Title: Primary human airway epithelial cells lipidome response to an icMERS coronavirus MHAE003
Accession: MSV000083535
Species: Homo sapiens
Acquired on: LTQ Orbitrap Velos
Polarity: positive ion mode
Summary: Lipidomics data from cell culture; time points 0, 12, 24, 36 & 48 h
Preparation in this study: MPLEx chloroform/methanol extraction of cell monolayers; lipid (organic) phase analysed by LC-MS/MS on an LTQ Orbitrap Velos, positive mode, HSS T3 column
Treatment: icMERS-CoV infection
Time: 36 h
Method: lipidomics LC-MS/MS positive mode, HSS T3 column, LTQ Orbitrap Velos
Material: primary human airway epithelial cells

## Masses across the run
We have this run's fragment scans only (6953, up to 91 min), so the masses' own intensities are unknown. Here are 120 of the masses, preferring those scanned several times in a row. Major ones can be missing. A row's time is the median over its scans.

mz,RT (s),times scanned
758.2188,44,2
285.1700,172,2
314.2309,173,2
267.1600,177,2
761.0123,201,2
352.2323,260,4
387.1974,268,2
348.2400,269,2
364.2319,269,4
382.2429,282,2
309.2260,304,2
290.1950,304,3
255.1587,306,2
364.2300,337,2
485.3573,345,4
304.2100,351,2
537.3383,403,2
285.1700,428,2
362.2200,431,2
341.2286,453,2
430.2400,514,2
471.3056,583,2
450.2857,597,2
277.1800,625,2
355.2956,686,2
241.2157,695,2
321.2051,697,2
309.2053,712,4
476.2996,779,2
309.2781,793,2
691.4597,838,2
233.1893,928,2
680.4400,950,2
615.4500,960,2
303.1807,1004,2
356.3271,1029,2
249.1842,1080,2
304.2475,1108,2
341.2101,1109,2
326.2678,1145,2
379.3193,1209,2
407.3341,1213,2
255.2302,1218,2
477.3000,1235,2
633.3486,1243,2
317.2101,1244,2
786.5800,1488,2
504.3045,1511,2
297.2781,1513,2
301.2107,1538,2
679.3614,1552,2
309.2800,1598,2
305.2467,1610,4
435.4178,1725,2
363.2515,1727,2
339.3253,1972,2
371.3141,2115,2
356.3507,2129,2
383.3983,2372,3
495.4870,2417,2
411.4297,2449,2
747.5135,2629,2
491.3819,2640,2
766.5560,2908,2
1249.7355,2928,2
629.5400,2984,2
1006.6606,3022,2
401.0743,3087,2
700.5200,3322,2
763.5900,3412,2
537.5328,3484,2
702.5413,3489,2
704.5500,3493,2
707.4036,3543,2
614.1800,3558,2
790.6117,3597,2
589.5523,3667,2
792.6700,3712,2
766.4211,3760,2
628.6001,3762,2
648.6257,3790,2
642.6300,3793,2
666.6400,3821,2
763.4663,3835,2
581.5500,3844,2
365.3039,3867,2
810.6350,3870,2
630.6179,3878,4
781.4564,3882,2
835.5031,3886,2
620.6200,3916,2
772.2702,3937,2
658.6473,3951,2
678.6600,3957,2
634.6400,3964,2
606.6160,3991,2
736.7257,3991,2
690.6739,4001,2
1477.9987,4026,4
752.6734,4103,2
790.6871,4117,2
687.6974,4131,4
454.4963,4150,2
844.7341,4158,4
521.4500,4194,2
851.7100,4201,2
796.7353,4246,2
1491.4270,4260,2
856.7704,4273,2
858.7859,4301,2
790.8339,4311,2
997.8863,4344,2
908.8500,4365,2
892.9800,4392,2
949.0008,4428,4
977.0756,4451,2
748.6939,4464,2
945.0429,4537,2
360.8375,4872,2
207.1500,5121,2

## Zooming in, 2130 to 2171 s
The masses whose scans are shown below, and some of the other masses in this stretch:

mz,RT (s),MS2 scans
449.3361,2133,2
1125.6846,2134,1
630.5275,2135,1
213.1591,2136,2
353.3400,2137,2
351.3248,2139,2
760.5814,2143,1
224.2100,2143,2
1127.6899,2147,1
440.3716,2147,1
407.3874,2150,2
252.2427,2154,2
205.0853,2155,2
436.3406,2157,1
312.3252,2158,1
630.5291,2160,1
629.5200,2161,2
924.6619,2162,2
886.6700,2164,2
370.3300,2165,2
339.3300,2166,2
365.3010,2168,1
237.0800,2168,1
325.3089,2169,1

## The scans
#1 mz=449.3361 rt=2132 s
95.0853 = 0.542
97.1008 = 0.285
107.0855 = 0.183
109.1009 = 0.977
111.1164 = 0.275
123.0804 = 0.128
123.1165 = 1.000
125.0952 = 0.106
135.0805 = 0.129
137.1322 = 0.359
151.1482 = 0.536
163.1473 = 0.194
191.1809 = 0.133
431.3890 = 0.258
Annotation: By mass alone: 151.1482 C11H19+, 137.1322 C10H17+, 123.1165 C9H15+, 109.1009 C8H13+, 95.0853 C7H11+. No formula scored well. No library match.

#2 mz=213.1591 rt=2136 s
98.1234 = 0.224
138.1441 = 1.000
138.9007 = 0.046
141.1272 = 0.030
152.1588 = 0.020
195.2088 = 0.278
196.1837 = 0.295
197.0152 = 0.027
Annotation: Best ion formula, uncertain: C11H21N2O2+. Much of the strong signal is not assigned to this ion.

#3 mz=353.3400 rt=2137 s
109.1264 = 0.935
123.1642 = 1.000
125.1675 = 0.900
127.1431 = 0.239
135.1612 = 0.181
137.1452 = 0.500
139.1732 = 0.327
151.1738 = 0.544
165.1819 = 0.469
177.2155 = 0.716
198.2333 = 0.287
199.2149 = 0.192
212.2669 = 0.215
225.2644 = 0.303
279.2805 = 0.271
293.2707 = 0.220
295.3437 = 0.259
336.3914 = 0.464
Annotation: Ion formula C23H45O2+; adduct and structure open. A better scan would help confirm this. Much of the strong signal is not assigned to this ion.

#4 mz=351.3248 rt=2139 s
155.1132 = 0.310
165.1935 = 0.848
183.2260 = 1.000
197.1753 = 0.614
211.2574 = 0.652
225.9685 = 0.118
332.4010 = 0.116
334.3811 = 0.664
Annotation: Ion formula C23H43O2+; adduct and structure open. A better scan would help confirm this. Much of the strong signal is not assigned to this ion.

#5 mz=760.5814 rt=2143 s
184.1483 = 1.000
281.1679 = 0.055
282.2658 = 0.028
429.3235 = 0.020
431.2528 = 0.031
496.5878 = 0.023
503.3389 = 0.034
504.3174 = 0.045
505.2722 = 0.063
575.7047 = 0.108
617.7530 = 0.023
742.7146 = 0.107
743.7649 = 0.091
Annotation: Ion formula C42H83NO8P+; adduct and structure open. A better scan would help confirm this. Much of the strong signal is not assigned to this ion.

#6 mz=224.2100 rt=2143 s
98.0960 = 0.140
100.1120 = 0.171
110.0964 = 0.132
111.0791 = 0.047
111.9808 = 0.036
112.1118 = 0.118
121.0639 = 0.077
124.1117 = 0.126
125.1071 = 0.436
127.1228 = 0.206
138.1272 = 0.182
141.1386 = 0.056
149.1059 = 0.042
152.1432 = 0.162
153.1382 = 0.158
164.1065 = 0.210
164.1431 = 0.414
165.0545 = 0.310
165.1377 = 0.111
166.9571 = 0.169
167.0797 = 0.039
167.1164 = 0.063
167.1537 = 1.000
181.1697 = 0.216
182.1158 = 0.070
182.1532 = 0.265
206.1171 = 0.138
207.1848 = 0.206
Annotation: Precursor loses NH3 to 207.1848, C3H9N to 165.1377. Best ion formula, uncertain: C13H26N3+. The call may need more than this one scan. Estimated probability 0.79.

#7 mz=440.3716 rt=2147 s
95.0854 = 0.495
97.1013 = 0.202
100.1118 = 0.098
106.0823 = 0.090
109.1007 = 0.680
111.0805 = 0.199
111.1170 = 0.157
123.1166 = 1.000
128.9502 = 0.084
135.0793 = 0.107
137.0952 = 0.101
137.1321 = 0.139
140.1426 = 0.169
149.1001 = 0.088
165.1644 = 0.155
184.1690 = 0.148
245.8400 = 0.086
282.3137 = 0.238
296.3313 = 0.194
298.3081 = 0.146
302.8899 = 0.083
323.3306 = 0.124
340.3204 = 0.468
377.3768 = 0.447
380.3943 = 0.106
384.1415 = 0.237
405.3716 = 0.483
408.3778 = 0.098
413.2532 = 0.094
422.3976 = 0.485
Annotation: Best ion formula, uncertain: C26H50NO4+. Estimated probability 0.77.

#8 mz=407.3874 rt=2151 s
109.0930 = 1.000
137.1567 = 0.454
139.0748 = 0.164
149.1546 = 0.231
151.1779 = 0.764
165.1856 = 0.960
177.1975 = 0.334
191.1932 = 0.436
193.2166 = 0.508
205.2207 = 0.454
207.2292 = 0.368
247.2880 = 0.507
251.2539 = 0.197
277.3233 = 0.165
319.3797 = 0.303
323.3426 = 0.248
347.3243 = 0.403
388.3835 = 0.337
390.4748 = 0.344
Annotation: Ion formula C27H51O2+; adduct and structure open. A better scan would help confirm this. Much of the strong signal is not assigned to this ion.

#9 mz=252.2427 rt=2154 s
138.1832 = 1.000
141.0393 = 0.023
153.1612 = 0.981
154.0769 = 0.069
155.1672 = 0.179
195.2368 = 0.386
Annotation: Ion formula C15H30N3+; adduct and structure open. A better scan would help confirm this. Much of the strong signal is not assigned to this ion.

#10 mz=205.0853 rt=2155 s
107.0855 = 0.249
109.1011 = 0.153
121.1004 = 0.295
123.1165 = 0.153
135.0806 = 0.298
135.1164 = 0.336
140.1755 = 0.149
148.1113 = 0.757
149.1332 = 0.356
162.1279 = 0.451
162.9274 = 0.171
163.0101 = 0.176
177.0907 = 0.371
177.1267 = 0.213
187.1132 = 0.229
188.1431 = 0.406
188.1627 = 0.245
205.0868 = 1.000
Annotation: Precursor loses CO to 177.0907. Best ion formula, uncertain: C12H13O3+. The call may need more than this one scan.

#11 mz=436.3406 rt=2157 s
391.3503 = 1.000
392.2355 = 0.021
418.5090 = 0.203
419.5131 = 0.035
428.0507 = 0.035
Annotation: Best ion formula, uncertain: C26H46NO4+. Much of the strong signal is not assigned to this ion.

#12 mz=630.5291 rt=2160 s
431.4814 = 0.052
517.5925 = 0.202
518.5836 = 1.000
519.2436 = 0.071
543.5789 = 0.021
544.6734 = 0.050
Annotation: Likely inorganic or metal-containing ion. Estimated probability 0.80.

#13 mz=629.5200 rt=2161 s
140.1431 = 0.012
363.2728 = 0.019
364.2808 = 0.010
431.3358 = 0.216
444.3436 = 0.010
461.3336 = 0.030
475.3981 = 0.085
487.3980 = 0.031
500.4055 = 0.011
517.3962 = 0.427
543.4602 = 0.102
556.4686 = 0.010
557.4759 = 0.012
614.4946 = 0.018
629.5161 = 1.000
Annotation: Likely inorganic or metal-containing ion. A better scan would help confirm this. Estimated probability 0.77.

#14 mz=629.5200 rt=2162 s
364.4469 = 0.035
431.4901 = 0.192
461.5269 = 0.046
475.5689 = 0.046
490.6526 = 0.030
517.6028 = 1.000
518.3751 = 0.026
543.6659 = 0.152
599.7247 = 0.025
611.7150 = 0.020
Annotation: Likely inorganic or metal-containing ion. Estimated probability 0.65.

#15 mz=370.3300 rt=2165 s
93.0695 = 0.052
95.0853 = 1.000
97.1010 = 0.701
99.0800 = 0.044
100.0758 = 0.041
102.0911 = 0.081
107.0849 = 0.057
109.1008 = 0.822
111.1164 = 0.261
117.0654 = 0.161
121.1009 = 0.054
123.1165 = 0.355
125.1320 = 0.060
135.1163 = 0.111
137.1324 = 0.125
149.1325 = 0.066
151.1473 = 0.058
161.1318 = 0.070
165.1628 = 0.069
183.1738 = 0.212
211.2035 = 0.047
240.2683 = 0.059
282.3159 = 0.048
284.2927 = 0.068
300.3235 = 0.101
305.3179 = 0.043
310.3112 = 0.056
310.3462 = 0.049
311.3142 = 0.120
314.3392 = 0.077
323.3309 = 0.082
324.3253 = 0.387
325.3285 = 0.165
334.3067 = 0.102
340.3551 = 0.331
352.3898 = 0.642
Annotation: Precursor loses CH2O2 to 324.3253. [M+H]+ of C22H43NO3; a weak lead is Gly-C20:0, CCCCCCCCCCCCCCCCCCCC(=O)NCC(=O)O or something close to it. Estimated probability 0.52.

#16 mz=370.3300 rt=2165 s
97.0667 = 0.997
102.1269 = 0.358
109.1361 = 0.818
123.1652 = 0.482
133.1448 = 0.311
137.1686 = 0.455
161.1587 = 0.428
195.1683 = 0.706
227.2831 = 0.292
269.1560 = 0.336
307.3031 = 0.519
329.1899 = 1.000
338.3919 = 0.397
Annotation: Best ion formula, uncertain: C22H44NO3+. Much of the strong signal is not assigned to this ion.

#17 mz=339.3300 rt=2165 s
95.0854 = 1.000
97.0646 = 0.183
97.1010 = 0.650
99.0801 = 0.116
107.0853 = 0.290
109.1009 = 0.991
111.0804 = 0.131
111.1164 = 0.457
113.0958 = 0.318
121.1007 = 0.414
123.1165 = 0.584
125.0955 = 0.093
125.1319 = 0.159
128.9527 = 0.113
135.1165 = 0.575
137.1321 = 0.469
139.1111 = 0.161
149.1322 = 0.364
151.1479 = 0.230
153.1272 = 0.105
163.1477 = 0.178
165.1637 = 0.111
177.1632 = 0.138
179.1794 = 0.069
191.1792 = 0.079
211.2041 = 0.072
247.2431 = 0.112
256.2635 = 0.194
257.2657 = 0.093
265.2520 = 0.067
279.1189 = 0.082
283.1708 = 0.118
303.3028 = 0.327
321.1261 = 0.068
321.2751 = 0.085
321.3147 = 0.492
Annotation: By mass alone: 135.1165 C10H15+, 123.1165 C9H15+, 109.1009 C8H13+, 97.1010 C7H13+, 95.0854 C7H11+. No formula scored well. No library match.

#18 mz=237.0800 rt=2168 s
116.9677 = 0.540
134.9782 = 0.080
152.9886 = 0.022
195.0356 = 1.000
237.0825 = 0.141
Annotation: Likely inorganic or metal-containing ion. Estimated probability 0.93.

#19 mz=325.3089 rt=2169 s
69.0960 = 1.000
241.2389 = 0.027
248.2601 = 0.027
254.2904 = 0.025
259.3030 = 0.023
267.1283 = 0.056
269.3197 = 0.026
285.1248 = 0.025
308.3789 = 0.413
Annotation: Best ion formula, uncertain: C21H41O2+. Another ion of the same compound would help confirm this. Much of the strong signal is not assigned to this ion.

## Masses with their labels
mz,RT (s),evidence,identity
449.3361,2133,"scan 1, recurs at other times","unknown (perhaps background, or a peak's tail)"
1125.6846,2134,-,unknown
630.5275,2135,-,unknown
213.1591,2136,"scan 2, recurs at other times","tentatively C11H21N2O2+ (the spectrum may be mixed) (perhaps background, or a peak's tail)"
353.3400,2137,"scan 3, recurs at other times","probably C23H45O2+ (the spectrum may be mixed) (perhaps background, or a peak's tail)"
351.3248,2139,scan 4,probably C23H43O2+ (the spectrum may be mixed)
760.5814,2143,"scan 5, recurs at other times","probably C42H83NO8P+ (the spectrum may be mixed) (perhaps background, or a peak's tail)"
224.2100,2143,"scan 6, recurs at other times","tentatively C13H26N3+ (perhaps background, or a peak's tail)"
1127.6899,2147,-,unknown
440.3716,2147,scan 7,tentatively C26H50NO4+
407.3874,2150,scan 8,probably C27H51O2+ (the spectrum may be mixed)
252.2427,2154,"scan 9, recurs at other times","probably C15H30N3+ (the spectrum may be mixed) (perhaps background, or a peak's tail)"
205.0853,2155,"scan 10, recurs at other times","tentatively C12H13O3+ (perhaps background, or a peak's tail)"
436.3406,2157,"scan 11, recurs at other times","tentatively C26H46NO4+ (the spectrum may be mixed) (perhaps background, or a peak's tail)"
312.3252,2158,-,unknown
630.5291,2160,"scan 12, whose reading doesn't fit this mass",unknown
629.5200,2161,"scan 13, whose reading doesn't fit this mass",unknown
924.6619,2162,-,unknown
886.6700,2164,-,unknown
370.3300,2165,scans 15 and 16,"tentatively Gly-C20:0 or an isomer, C22H43NO3 [M+H]+"
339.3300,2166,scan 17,unknown
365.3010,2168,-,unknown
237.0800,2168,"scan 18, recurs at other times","probably an inorganic or metal-containing ion (perhaps background, or a peak's tail)"
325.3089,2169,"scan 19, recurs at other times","tentatively C21H41O2+ (the spectrum may be mixed) (perhaps background, or a peak's tail)"